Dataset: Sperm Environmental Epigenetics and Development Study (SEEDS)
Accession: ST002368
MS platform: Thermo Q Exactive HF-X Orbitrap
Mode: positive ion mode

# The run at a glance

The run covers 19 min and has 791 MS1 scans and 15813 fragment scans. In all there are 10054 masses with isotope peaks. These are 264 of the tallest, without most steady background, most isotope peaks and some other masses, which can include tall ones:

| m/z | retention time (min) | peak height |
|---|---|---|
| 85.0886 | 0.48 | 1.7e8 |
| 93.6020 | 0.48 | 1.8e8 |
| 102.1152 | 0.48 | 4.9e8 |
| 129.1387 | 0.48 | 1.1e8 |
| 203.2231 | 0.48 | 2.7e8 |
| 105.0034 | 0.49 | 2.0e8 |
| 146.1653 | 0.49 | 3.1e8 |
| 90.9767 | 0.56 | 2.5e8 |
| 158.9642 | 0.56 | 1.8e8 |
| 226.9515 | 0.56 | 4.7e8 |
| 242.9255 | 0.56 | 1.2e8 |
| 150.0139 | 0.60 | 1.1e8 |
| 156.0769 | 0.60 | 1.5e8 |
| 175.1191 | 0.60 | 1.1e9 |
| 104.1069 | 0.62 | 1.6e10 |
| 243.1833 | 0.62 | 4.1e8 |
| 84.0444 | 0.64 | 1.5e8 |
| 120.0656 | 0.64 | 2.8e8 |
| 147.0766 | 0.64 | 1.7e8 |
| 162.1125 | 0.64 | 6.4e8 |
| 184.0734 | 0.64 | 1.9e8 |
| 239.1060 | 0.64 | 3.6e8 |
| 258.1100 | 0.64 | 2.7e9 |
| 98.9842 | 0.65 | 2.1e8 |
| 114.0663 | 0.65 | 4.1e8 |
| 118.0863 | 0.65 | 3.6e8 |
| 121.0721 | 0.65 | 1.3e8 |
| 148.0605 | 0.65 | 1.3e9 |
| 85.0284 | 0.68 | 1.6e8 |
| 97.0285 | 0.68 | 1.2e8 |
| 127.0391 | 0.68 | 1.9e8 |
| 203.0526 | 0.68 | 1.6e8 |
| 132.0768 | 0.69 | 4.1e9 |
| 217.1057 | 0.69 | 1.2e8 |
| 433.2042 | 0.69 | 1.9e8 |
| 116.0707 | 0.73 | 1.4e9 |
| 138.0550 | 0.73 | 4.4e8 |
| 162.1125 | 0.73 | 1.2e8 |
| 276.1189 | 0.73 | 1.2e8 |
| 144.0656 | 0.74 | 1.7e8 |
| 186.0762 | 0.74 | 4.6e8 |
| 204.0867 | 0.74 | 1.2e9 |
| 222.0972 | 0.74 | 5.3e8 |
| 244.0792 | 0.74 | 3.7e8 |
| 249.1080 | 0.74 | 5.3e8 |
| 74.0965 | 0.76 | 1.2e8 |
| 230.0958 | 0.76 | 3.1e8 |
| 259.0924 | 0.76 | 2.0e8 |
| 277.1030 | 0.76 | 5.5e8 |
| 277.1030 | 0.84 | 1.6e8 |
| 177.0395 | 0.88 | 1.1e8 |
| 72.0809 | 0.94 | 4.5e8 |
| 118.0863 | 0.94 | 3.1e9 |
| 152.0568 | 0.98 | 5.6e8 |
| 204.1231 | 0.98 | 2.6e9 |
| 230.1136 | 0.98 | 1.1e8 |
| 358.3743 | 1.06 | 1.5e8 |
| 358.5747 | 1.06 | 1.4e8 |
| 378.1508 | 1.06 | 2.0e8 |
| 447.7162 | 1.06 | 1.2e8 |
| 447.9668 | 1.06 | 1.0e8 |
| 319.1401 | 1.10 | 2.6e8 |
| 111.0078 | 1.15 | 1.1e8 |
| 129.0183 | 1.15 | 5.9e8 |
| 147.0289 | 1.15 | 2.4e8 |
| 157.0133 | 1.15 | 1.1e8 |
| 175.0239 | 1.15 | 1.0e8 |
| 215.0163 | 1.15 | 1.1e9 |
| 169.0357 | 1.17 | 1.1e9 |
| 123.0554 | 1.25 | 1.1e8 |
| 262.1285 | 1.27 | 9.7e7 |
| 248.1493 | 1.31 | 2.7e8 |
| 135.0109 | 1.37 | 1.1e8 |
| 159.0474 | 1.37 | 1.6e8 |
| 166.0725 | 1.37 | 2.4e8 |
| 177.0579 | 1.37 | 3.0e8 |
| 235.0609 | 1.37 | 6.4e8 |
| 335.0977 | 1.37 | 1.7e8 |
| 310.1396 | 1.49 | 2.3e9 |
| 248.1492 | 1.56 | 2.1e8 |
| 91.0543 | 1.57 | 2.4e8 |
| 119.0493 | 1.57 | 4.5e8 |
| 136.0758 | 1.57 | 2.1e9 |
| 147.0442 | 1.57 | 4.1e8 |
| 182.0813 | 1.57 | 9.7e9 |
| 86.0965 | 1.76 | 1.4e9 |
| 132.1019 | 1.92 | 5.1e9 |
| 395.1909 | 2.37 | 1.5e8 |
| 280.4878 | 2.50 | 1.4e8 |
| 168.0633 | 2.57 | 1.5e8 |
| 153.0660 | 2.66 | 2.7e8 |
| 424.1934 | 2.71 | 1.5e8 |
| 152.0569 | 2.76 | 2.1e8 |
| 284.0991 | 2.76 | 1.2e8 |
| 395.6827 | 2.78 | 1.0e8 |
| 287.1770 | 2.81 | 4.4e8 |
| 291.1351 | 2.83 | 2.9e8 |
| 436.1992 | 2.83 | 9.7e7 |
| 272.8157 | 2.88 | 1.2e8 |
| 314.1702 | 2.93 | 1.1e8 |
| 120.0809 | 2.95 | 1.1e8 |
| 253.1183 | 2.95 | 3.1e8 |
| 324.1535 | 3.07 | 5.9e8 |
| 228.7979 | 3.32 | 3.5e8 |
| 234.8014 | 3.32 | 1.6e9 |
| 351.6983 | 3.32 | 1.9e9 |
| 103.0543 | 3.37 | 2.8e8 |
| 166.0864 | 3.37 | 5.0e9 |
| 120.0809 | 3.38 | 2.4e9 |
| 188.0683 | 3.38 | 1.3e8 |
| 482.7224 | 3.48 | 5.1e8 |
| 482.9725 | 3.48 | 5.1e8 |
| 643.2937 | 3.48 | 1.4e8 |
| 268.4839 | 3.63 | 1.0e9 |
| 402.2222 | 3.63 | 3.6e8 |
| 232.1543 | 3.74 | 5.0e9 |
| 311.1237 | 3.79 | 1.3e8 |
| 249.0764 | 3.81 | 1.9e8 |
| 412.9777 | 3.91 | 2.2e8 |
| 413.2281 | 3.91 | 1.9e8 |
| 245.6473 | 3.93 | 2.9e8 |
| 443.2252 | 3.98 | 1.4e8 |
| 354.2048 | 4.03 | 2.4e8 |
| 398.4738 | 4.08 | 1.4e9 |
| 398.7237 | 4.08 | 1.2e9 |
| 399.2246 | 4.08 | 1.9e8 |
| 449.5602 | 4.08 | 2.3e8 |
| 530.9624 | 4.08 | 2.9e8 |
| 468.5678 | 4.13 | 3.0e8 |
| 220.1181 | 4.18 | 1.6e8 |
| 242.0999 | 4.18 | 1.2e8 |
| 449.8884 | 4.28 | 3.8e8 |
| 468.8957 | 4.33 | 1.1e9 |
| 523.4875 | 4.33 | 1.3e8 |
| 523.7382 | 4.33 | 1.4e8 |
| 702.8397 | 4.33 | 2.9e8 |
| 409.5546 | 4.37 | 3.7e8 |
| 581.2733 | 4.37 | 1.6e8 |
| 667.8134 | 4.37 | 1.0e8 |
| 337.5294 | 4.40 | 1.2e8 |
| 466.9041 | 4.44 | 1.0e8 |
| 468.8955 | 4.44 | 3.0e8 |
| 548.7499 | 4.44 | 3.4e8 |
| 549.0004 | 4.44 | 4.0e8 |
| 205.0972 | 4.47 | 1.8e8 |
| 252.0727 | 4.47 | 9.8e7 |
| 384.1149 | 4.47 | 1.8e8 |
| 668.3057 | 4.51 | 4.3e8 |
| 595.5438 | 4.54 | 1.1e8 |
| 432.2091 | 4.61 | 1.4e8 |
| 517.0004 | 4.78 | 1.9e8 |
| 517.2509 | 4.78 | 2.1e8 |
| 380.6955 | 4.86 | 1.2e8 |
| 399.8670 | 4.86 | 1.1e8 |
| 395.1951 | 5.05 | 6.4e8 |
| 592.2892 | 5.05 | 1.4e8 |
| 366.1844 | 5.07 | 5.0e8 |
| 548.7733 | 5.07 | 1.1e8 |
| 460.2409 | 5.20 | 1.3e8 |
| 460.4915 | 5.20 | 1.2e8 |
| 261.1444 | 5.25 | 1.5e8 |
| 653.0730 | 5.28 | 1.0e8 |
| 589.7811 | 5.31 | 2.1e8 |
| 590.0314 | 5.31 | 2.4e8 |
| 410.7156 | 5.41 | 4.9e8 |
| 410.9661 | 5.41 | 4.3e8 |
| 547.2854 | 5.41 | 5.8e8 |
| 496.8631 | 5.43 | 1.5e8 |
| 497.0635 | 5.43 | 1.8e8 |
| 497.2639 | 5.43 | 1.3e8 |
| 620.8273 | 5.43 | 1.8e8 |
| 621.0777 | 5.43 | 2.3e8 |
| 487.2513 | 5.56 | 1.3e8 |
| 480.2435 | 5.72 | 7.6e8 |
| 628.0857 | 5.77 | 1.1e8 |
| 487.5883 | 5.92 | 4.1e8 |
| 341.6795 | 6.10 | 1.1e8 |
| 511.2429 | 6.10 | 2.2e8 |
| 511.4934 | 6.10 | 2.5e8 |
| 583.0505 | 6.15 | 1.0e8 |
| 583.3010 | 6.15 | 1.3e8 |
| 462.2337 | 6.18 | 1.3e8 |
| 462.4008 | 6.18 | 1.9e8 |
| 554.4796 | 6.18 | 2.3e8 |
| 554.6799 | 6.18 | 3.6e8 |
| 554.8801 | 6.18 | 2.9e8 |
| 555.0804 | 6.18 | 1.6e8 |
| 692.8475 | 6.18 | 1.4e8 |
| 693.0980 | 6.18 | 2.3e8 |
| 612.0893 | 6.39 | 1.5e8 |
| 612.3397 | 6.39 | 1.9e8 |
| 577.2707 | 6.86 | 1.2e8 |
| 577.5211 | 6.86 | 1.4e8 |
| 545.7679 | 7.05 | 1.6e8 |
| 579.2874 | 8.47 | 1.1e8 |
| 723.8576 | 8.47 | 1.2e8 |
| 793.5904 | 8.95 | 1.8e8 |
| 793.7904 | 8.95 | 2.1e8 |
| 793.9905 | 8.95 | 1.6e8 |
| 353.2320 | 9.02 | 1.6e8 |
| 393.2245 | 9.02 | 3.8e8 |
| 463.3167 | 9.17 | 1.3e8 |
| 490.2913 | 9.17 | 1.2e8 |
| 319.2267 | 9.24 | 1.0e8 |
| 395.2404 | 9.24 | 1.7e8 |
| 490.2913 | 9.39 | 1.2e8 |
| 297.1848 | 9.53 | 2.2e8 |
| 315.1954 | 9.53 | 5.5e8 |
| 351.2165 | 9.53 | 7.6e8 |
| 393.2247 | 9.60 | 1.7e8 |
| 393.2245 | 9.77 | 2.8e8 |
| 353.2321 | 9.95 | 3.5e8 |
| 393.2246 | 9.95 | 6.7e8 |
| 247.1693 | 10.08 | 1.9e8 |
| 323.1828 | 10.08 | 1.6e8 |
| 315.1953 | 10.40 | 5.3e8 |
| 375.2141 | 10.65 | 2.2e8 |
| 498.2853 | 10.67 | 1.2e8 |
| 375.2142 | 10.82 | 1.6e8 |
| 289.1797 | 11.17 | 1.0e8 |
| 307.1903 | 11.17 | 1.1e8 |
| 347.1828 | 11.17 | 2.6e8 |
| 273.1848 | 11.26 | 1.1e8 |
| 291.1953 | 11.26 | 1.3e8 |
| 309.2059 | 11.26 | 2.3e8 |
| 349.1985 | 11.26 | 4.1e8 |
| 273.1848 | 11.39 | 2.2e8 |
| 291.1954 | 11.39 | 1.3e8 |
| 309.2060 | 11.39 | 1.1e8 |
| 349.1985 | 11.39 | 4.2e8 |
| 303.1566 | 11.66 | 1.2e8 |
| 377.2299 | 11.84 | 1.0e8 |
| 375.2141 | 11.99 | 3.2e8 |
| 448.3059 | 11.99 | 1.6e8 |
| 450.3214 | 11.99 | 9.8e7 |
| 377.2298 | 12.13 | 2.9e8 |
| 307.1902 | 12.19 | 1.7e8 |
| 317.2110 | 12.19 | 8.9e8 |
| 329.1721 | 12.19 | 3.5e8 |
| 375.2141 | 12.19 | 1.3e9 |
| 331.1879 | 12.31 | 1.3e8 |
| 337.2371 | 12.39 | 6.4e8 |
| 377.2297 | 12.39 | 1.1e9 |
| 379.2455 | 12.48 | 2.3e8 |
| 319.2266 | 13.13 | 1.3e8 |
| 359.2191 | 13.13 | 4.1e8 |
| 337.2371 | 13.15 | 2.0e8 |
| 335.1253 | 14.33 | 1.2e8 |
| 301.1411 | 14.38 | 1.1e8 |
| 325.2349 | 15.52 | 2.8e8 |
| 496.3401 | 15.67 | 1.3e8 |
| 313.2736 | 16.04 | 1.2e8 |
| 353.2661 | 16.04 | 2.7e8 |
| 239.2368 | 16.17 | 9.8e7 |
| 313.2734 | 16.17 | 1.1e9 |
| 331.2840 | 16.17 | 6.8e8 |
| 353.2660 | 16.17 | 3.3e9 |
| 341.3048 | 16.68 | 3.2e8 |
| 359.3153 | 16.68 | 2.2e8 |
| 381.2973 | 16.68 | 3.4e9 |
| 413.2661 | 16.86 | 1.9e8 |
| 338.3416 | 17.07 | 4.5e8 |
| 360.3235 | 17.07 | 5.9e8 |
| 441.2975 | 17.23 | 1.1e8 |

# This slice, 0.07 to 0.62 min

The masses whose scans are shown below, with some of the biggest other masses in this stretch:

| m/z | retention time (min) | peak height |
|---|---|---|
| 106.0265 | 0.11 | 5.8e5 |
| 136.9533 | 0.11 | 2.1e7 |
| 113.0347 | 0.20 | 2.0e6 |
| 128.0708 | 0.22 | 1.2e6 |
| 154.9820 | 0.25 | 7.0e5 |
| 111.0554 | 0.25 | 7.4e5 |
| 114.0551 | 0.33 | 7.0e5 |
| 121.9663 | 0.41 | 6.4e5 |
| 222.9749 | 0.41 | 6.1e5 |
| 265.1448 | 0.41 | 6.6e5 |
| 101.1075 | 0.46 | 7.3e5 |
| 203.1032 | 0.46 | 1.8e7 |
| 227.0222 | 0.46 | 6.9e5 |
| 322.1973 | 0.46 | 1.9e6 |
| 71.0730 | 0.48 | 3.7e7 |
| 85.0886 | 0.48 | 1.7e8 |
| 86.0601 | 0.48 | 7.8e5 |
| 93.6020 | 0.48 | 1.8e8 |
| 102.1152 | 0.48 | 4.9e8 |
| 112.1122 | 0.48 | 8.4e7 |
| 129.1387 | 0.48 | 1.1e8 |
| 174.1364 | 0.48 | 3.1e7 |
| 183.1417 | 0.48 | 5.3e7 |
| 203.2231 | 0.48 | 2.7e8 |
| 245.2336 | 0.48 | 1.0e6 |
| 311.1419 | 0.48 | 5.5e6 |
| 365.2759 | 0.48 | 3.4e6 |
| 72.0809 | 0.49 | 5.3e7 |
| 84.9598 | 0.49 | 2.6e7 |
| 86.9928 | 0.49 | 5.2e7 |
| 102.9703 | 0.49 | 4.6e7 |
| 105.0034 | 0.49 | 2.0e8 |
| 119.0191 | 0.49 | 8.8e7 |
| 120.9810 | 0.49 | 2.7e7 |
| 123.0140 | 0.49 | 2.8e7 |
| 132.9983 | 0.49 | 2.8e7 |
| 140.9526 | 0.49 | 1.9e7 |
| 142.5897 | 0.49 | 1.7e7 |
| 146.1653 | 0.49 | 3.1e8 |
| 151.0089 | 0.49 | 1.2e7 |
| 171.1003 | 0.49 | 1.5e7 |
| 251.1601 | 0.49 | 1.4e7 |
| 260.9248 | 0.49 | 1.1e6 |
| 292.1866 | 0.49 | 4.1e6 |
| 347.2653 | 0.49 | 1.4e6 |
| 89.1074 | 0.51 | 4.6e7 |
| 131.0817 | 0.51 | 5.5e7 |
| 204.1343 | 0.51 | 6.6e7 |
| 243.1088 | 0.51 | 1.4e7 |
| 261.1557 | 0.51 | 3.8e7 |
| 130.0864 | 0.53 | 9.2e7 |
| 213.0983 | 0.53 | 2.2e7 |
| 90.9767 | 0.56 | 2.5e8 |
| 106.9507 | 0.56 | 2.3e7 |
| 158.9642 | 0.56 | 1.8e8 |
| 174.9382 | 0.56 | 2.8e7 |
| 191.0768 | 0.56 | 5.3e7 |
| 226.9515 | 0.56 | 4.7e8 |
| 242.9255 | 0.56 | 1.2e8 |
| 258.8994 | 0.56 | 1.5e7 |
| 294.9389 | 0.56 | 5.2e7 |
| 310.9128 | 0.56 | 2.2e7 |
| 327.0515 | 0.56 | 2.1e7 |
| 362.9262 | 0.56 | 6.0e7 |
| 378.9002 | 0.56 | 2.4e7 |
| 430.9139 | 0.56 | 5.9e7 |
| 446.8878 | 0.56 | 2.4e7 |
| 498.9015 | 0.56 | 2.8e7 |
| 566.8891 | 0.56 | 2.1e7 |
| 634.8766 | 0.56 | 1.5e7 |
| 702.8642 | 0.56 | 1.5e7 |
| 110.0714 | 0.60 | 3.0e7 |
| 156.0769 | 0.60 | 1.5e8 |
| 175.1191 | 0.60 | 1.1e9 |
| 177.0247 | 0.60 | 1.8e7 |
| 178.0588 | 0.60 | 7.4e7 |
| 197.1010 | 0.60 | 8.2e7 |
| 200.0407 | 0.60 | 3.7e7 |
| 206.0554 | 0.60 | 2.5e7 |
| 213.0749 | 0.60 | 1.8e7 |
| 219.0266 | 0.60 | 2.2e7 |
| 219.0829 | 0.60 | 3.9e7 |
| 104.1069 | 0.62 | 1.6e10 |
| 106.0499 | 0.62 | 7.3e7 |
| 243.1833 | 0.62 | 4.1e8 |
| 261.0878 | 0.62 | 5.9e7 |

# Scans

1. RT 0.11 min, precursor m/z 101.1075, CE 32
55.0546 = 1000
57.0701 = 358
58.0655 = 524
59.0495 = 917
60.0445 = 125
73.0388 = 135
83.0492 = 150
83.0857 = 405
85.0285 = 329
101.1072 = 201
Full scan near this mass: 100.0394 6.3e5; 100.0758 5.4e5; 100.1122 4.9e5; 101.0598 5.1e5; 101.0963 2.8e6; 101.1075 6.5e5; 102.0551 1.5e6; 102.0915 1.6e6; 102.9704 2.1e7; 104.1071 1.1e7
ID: Ion formula C5H13N2+; adduct and structure open. This ion alone may not settle the call. The spectrum may be mixed.

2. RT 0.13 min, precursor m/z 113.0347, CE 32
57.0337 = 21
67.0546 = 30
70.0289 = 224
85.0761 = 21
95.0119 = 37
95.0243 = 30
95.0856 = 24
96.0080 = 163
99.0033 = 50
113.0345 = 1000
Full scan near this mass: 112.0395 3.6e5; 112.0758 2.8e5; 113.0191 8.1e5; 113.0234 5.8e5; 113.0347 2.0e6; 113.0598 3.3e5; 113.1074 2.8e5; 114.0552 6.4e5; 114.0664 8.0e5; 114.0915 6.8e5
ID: C4H5N2O2+; most likely C4H4N2O2 as [M+H]+. No structure assigned. Class: Diazines.
Structure candidates for C4H4N2O2 [M+H]+, most likely first:
  Uracil, O=c1cc[nH]c(=O)[nH]1 36%
  something else 64%
Peaks:
  113.0345 C4H5N2O2+ precursor
  96.0080 C4H2NO2+ loss of NH3
  95.0243 C4H3N2O+ loss of H2O
  70.0289 C3H4NO+ loss of HNCO
  57.0337 C3H5O+ loss of CN2O

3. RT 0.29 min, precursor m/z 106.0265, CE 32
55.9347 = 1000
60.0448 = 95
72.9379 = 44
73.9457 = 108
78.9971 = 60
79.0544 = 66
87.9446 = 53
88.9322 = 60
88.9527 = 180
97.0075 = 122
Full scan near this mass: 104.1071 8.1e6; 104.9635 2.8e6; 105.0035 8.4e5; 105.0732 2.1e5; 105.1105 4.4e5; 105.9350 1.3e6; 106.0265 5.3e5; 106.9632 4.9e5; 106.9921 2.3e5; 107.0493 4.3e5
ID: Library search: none. No formula scored well. The spectrum may be mixed.

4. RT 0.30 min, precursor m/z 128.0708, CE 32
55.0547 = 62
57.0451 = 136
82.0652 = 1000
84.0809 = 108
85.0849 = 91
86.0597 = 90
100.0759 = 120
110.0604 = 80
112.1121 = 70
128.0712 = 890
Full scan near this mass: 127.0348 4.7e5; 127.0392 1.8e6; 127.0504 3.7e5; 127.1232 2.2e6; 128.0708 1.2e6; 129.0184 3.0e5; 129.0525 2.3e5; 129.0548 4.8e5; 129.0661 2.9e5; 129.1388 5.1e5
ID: Ion formula C6H10NO2+; adduct and structure open.
Peaks:
  128.0712 C6H10NO2+ precursor
  110.0604 C6H8NO+ loss of H2O
  100.0759 C5H10NO+ loss of CO
  86.0597 C4H8NO+ loss of C2H2O
  84.0809 C5H10N+ loss of CO2
  82.0652 C5H8N+ loss of CH2O2
  55.0547 C4H7+ loss of C2H3NO2

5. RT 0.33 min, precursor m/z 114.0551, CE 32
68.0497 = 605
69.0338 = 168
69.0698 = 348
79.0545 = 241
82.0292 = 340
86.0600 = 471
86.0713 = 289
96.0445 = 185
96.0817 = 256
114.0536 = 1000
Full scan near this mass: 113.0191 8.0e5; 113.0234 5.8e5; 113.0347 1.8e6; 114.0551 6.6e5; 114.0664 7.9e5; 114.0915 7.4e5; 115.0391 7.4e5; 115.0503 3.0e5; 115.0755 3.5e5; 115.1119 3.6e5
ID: C5H8NO2+; most likely C5H7NO2 as [M+H]+. No structure assigned.
Structure candidates for C5H7NO2 [M+H]+, most likely first:
  N-Methylsuccinimide, CN1C(=O)CCC1=O 11%
  something else 89%
Peaks:
  96.0445 C5H6NO+ loss of H2O
  86.0600 C4H8NO+ loss of CO
  82.0292 C4H4NO+ loss of CH4O
  69.0338 C4H5O+ loss of CH3NO
  68.0497 C4H6N+ loss of CH2O2

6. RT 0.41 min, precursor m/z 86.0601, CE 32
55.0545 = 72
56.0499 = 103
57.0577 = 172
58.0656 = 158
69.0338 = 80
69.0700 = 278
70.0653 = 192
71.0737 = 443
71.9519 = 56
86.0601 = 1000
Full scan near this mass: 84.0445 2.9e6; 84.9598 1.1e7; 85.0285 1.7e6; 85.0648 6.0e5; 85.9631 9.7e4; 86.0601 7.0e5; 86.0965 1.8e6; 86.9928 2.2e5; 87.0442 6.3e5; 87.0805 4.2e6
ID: C4H8NO+; most likely C4H7NO as [M+H]+. No structure assigned. The spectrum may be mixed.

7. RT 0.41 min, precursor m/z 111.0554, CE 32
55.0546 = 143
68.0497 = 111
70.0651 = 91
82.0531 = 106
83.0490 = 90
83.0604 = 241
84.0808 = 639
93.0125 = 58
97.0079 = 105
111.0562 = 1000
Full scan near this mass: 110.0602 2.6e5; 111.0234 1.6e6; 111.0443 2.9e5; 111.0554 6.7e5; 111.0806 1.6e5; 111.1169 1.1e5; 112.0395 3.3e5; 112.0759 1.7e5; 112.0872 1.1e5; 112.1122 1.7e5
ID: Best ion formula, uncertain: C5H7N2O+. The spectrum may be mixed.

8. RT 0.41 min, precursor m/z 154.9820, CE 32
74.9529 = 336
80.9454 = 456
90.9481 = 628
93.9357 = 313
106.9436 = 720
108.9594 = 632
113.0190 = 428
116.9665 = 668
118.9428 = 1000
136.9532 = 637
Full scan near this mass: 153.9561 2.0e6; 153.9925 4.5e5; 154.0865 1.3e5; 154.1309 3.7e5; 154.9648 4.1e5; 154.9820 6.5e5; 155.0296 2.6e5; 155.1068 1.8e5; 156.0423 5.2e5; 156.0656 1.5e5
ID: Reads as inorganic or metal-containing ion. The spectrum may be mixed.

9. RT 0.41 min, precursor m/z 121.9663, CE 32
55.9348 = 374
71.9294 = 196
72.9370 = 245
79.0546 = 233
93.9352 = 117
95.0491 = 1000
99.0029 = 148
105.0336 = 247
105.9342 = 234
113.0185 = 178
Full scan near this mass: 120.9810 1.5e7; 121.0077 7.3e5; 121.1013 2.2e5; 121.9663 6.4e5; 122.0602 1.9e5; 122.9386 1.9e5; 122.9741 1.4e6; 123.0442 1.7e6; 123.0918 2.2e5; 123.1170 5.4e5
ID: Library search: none. No formula scored well. The spectrum may be mixed.

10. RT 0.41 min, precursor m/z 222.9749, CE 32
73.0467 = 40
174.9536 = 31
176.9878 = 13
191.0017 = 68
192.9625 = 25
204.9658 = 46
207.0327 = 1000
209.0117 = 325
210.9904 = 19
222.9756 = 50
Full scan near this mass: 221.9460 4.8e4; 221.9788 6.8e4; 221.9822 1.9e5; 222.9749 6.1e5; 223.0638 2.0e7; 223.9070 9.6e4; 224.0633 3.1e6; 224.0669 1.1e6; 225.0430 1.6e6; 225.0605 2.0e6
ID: Reads as siloxane background ion. The spectrum may be mixed.

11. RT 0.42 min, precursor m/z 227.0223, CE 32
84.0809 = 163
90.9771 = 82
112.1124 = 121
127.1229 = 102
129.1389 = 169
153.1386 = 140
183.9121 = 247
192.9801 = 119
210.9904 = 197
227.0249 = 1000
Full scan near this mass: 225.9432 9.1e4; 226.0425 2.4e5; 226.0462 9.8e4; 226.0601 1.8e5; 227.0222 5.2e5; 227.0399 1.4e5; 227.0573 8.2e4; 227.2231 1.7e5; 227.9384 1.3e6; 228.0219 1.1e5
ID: Reads as inorganic or metal-containing ion. A better scan would help confirm this.

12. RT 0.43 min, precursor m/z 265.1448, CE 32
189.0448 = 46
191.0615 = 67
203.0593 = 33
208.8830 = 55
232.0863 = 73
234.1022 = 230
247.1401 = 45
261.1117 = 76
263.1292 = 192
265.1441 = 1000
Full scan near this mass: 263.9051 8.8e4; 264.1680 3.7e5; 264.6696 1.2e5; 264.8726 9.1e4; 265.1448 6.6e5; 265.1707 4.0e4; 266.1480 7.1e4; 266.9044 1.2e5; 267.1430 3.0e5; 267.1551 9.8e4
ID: Probably not a sample metabolite as such: calcium adduct ion, CaC12H26O2Na+.

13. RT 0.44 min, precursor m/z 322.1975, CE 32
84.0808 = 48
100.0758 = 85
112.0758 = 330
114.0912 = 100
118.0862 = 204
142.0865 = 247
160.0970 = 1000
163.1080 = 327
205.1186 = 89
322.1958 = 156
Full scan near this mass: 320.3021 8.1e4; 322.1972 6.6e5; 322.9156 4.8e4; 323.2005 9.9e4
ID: C13H28N3O6+; most likely C13H27N3O6 as [M+H]+. No structure assigned.
Structure candidates for C13H27N3O6 [M+H]+, most likely first:
  Garamine, CNC1C(O)C(OC2C(N)CC(N)C(O)C2O)OCC1(C)O 48%
  something else 52%
Peaks:
  322.1958 C13H28N3O6+ precursor
  205.1186 C8H17N2O4+
  163.1080 C6H15N2O3+
  160.0970 C7H14NO3+
  142.0865 C7H12NO2+
  118.0862 C5H12NO2+
  114.0912 C6H12NO+
  112.0758 C6H10NO+
  100.0758 C5H10NO+
  84.0808 C5H10N+

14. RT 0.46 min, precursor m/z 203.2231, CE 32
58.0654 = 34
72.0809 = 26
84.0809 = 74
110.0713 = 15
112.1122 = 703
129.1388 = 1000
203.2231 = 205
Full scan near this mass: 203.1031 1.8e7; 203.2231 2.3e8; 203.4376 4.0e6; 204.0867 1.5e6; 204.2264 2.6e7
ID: C10H27N4+; most likely C10H26N4 as [M+H]+. No structure assigned. Class: Organonitrogen compounds.
Peaks:
  203.2231 C10H27N4+ precursor
  129.1388 C7H17N2+ loss of C3H10N2
  84.0809 C5H10N+

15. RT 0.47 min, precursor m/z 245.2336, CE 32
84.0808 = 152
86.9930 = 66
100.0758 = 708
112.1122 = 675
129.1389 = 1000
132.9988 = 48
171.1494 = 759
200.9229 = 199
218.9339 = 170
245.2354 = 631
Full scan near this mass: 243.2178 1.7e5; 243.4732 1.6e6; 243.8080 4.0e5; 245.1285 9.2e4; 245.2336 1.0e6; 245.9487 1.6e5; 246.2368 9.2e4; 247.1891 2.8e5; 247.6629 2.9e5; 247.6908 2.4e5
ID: Neutral formula C12H28N4O ([M+H]+); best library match N1-acetylspermine, SMILES CC(=O)NCCCNCCCCNCCCN.
Peaks:
  245.2354 C12H29N4O+ precursor
  171.1494 C9H19N2O+ from *CCCCNCCCNC(C)=O
  129.1389 C7H17N2+ from *CCCCNCCCN
  112.1122 C7H14N+
  100.0758 C5H10NO+ from *CCCNC(C)=O
  84.0808 C5H10N+

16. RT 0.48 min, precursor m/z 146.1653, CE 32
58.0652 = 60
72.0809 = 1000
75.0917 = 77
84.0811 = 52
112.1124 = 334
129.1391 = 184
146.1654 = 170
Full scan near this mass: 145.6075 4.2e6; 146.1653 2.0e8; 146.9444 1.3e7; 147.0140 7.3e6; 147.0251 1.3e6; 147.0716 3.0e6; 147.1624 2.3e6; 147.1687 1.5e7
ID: spermidine, C7H19N3, [M+H]+, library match (level 2). SMILES C(N)CCNCCCCN.
Peaks:
  146.1654 C7H20N3+ precursor
  129.1391 C7H17N2+ loss of NH3
  75.0917 C3H11N2+ loss of C4H9N
  72.0809 C4H10N+ from *CCCCN
  58.0652 C3H8N+ loss of C4H12N2

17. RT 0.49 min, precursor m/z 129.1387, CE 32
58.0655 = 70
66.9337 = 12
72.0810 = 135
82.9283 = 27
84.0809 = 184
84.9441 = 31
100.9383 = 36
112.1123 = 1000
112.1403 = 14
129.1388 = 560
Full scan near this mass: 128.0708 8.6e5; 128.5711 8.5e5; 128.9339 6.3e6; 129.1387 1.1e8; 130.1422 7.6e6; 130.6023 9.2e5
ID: Elutes with scan 16, and the two masses fit one molecule, C7H19N3, as [M+H]+ there and [M+H-NH3]+ here. The ion is then C7H17N2+.
Peaks:
  129.1388 C7H17N2+ precursor
  112.1123 C7H14N+ loss of NH3
  84.0809 C5H10N+ loss of C2H7N
  72.0810 C4H10N+ loss of C3H7N
  58.0655 C3H8N+ loss of C4H9N

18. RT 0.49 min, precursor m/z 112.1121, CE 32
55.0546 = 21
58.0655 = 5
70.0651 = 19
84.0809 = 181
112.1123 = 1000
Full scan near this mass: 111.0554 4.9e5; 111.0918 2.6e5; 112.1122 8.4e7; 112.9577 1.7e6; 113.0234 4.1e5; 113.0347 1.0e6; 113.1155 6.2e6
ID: Ion formula C7H14N+; adduct and structure open. Possibly formed in the source.
Peaks:
  112.1123 C7H14N+ precursor
  84.0809 C5H10N+ loss of C2H4
  70.0651 C4H8N+ loss of C3H6
  55.0546 C4H7+ loss of C3H7N

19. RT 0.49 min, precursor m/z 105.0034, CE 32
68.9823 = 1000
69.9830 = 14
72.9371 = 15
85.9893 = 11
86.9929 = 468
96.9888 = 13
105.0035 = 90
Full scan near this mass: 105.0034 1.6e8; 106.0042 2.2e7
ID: Probably not a sample metabolite as such: magnesium adduct ion, MgCH5O4+. A better scan would help confirm this.

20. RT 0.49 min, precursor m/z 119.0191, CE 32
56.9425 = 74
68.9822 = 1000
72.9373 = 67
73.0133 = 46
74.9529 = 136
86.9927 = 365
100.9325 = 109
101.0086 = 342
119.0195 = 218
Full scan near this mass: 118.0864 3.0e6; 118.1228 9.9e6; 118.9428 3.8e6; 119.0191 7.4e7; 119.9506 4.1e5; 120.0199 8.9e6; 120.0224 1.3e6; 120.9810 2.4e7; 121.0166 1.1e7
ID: Reads as inorganic or metal-containing ion.

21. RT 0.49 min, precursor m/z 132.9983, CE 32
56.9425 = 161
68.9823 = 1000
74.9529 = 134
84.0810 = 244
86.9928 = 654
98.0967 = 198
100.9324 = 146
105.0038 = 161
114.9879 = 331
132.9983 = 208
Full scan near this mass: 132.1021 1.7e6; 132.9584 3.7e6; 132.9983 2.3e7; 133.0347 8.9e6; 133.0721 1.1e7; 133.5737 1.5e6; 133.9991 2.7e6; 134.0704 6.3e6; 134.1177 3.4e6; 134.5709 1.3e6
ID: Probably not a sample metabolite as such: magnesium adduct ion, MgC2H5O5+. The spectrum may be mixed.

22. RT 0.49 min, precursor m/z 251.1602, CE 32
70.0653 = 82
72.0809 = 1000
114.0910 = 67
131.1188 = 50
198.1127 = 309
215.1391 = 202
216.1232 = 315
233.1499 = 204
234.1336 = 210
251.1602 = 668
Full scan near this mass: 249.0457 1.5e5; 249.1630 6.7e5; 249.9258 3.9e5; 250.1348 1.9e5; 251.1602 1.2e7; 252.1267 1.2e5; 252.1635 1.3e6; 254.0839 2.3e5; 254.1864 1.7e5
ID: C10H23N2O5+; most likely C10H22N2O5 as [M+H]+. No structure assigned.
Structure candidates for C10H22N2O5 [M+H]+, most likely first:
  NCCCCNCC(=O)C(O)C(O)C(O)CO (in silico) 5%
  NCCCCNC1C(O)OC(CO)C(O)C1O (in silico) 4%
  NCCCCNCC1(O)OC(CO)C(O)C1O (in silico) 4%
  NCCCCNC(C=O)C(O)C(O)C(O)CO (in silico) 3%
  something else 84%
Peaks:
  251.1602 C10H23N2O5+ precursor
  234.1336 C10H20NO5+ loss of NH3
  233.1499 C10H21N2O4+ loss of H2O
  216.1232 C10H18NO4+ loss of H2O + NH3
  215.1391 C10H19N2O3+ loss of 2 H2O
  198.1127 C10H16NO3+ loss of 2 H2O + NH3
  131.1188 C6H15N2O+
  114.0910 C6H12NO+
  72.0809 C4H10N+
  70.0653 C4H8N+

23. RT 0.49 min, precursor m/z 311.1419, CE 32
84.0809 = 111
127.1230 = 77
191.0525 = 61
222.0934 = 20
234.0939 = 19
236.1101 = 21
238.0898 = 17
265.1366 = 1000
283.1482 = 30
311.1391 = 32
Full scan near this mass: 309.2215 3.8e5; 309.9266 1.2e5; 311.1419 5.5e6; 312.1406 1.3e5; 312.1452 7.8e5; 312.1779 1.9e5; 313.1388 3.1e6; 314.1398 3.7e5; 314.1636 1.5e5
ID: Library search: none. Tentative formulas, best first: C15H23N2O3S+ 0.87. Top candidate: [M+H]+ of C15H22N2O3S. Under C15H23N2O3S+: assigned ions: 265.1366 C14H21N2OS+, 191.0525 C11H11OS+, 127.1230 C7H15N2+, 84.0809 C5H10N+. Losses from the precursor: CH2O2 to 265.1366.

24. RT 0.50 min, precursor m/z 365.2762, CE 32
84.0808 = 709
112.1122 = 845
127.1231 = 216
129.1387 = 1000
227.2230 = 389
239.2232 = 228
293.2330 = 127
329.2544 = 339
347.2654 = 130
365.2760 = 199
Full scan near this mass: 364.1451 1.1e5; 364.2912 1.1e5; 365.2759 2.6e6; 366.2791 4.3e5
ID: C16H37N4O5+; most likely C16H36N4O5 as [M+H]+. No structure assigned.
Peaks:
  365.2760 C16H37N4O5+ precursor
  347.2654 C16H35N4O4+ loss of H2O
  329.2544 C16H33N4O3+ loss of 2 H2O
  239.2232 C13H27N4+
  227.2230 C12H27N4+
  129.1387 C7H17N2+
  127.1231 C7H15N2+
  112.1122 C7H14N+
  84.0808 C5H10N+

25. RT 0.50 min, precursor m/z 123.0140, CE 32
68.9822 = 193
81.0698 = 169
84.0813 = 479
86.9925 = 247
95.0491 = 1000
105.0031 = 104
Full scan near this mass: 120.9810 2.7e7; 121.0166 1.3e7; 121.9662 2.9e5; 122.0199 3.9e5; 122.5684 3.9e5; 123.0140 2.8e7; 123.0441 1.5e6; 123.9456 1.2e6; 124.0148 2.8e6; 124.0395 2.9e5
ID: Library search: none. No formula scored well. Losses from the precursor: H2O to 105.0031, 2 H2O to 86.9925, 3 H2O to 68.9822.

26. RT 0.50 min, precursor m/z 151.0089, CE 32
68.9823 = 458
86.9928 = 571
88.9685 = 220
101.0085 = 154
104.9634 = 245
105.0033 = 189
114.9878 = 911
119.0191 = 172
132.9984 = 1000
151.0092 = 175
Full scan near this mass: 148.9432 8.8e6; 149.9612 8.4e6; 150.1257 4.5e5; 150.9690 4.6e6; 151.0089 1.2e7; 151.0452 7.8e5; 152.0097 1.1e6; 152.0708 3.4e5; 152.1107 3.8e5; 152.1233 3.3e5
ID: Probably not a sample metabolite as such: magnesium adduct ion, MgC2H7O6+.

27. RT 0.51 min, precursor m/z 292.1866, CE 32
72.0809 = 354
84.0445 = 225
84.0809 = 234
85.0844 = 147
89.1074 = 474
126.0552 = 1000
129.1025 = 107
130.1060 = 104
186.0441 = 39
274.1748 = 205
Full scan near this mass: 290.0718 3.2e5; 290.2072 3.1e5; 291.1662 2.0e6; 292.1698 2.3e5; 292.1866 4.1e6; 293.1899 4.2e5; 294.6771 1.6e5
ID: Ion formula C12H26N3O5+; adduct and structure open. This ion alone may not settle the call.
Peaks:
  129.1025 C6H13N2O+
  126.0552 C6H8NO2+
  89.1074 C4H13N2+
  84.0809 C5H10N+
  84.0445 C4H6NO+
  72.0809 C4H10N+

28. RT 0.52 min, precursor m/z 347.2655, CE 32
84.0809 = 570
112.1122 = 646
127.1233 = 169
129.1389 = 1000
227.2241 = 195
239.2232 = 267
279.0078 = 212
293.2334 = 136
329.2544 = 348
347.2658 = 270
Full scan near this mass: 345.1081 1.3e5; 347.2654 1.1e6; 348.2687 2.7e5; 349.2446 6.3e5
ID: Appears at about the same time as scan 24, and together they fit one molecule, C16H36N4O5, as [M+H]+ there and [M+H-H2O]+ here. So this ion is probably C16H35N4O4+.
Structure candidates for C16H34N4O4 [M+H]+, most likely first:
  OCC(O)C(O)C(O)C1=NCCCNCCCCNCCCNC1 (in silico) 15%
  something else 85%
Peaks:
  347.2658 C16H35N4O4+ precursor
  329.2544 C16H33N4O3+ loss of H2O
  293.2334 C16H29N4O+ loss of 3 H2O
  239.2232 C13H27N4+
  227.2241 C12H27N4+
  129.1389 C7H17N2+
  127.1233 C7H15N2+
  112.1122 C7H14N+
  84.0809 C5H10N+

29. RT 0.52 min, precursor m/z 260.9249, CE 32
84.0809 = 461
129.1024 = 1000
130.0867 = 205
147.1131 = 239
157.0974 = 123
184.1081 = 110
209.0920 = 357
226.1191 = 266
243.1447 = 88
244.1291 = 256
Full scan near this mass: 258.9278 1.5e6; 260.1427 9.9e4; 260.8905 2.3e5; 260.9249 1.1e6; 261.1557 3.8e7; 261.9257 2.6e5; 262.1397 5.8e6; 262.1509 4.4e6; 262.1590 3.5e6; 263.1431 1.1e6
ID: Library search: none. No formula scored well. The spectrum may be mixed.

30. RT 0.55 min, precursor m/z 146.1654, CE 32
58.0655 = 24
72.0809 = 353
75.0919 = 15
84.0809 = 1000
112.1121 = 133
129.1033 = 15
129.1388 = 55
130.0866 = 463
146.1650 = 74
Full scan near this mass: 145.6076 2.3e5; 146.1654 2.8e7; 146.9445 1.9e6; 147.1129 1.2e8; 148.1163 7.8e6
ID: C7H19N3, seen as [M+H]+; assigned to spermidine, NCCCCNCCCN. Much of the strong signal is not assigned to this ion.

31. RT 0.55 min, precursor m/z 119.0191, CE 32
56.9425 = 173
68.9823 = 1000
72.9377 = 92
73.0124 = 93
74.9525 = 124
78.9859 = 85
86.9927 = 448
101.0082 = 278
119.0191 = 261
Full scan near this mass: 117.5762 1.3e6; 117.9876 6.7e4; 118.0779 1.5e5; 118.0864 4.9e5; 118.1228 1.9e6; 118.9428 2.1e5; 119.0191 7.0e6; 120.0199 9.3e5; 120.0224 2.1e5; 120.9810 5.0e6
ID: Reads as inorganic or metal-containing ion.

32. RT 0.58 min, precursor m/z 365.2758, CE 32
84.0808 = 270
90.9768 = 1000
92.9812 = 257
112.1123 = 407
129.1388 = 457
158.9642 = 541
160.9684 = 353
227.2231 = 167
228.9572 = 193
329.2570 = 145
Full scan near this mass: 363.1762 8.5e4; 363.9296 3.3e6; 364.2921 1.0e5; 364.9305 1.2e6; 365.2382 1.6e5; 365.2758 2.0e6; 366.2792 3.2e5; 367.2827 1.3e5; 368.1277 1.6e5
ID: Ion formula C16H37N4O5+; adduct and structure open. A better scan would help confirm this. Much of the strong signal is not assigned to this ion.

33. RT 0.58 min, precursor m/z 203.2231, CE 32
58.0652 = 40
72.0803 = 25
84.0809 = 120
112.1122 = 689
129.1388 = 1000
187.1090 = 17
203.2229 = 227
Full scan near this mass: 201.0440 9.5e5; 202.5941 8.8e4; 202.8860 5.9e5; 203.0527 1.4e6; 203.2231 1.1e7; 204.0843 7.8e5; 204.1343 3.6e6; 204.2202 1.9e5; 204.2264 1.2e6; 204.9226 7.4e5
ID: C10H27N4+; most likely C10H26N4 as [M+H]+. No structure assigned.
Peaks:
  203.2229 C10H27N4+ precursor
  129.1388 C7H17N2+ loss of C3H10N2
  84.0809 C5H10N+
  58.0652 C3H8N+

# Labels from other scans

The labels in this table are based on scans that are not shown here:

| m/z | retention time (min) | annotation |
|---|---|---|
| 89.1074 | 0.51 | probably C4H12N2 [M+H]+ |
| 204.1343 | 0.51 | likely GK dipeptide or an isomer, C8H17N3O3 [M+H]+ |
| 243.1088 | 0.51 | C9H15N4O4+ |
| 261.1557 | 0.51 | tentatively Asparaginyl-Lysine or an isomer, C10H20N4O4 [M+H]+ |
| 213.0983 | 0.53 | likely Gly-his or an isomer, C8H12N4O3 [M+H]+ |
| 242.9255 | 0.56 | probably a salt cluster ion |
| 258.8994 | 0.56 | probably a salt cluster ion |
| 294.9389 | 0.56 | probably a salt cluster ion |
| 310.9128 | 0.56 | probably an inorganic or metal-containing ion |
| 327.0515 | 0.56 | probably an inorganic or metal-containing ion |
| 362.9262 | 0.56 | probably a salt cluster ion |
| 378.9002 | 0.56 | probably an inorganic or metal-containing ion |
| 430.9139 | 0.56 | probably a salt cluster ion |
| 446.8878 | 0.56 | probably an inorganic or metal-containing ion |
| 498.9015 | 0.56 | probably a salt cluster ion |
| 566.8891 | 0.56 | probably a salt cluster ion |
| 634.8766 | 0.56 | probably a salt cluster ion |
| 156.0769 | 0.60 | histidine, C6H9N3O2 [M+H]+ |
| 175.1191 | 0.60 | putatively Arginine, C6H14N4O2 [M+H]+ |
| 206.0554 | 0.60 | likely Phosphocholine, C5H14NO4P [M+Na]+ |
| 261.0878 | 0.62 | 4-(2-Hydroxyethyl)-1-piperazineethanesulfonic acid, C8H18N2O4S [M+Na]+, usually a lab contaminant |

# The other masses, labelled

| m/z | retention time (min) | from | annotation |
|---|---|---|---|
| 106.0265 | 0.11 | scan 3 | unknown |
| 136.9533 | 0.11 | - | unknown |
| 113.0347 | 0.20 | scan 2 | probably C4H4N2O2 [M+H]+ |
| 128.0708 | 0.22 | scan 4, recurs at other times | C6H10NO2+ (perhaps background, or a peak's tail) |
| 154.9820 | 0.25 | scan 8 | probably an inorganic or metal-containing ion |
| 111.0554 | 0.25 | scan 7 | tentatively C5H7N2O+ (the spectrum may be mixed) |
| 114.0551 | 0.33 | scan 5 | probably C5H7NO2 [M+H]+ |
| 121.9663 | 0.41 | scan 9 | unknown |
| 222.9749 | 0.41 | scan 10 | probably a siloxane background ion |
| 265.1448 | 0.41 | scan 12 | probably a calcium adduct ion |
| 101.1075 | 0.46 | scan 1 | probably C5H13N2+ (the spectrum may be mixed) |
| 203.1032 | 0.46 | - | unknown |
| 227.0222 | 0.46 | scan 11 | probably an inorganic or metal-containing ion |
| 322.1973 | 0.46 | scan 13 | probably C13H27N3O6 [M+H]+ |
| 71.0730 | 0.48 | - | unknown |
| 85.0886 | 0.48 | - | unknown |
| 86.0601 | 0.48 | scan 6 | probably C4H7NO [M+H]+ (the spectrum may be mixed) |
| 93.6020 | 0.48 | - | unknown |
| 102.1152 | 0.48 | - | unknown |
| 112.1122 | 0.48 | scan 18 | C7H14N+ |
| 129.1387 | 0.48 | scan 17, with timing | probably [M+H-NH3]+ of the molecule that gives 146.1653 (putatively spermidine) |
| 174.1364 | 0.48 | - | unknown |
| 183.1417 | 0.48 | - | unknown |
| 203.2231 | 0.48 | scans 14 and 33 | probably C10H26N4 [M+H]+ |
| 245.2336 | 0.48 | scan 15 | putatively N1-acetylspermine, C12H28N4O [M+H]+ |
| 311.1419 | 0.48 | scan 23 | unknown |
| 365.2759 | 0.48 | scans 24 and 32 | probably C16H36N4O5 [M+H]+ |
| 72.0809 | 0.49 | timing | probably an in-source fragment of the molecule that gives 146.1653 (putatively spermidine) |
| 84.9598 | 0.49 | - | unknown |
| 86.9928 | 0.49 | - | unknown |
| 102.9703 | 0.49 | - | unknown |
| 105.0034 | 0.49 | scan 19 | probably a magnesium adduct ion |
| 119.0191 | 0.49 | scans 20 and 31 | probably an inorganic or metal-containing ion |
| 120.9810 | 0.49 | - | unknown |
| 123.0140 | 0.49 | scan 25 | unknown |
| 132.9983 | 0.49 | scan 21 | probably a magnesium adduct ion |
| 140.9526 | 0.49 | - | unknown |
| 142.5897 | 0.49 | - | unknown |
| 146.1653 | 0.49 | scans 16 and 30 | putatively spermidine, C7H19N3 [M+H]+ |
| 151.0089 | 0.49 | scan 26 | probably a magnesium adduct ion |
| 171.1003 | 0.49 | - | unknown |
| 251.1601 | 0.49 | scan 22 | probably C10H22N2O5 [M+H]+ |
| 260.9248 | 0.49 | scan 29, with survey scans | probably an isotope peak of 258.9277 |
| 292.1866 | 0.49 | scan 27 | probably C12H26N3O5+ |
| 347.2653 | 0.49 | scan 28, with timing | probably [M+H-H2O]+ of the molecule that gives 365.2759 (C16H36N4O5) |
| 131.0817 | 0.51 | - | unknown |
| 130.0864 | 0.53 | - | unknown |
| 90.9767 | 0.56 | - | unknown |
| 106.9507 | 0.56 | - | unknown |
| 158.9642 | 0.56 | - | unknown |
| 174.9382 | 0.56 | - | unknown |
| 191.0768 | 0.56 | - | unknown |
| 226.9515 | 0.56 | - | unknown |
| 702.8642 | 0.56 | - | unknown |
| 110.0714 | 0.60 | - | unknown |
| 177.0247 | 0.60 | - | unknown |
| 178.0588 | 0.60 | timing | probably [M+Na]+ of the molecule that gives 156.0769 (histidine) |
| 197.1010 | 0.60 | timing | probably [M+Na]+ of the molecule that gives 175.1191 (putatively Arginine) |
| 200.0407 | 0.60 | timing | probably [M+2Na-H]+ of the molecule that gives 156.0769 (histidine) |
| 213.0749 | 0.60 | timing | probably [M+K]+ of the molecule that gives 175.1191 (putatively Arginine) |
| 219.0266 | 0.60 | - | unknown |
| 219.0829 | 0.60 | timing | probably [M+2Na-H]+ of the molecule that gives 175.1191 (putatively Arginine) |
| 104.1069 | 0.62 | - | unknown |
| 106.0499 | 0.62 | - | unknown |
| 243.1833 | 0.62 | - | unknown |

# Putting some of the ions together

- At 0.48 min, 2 masses probably come from one molecule, C16H36N4O5: 365.2759 [M+H]+ and 347.2653 [M+H-H2O]+.
- At 0.49 min, 3 masses probably come from one molecule, putatively spermidine (C7H19N3): 146.1653 [M+H]+, 129.1387 [M+H-NH3]+ and 72.0809 fragment.
- At 0.60 min, 4 masses probably come from one molecule, putatively Arginine (C6H14N4O2): 175.1191 [M+H]+, 197.1010 [M+Na]+, 213.0749 [M+K]+ and 219.0829 [M+2Na-H]+.
- At 0.60 min, 3 masses probably come from one molecule, histidine (C6H9N3O2): 156.0769 [M+H]+, 178.0588 [M+Na]+ and 200.0407 [M+2Na-H]+.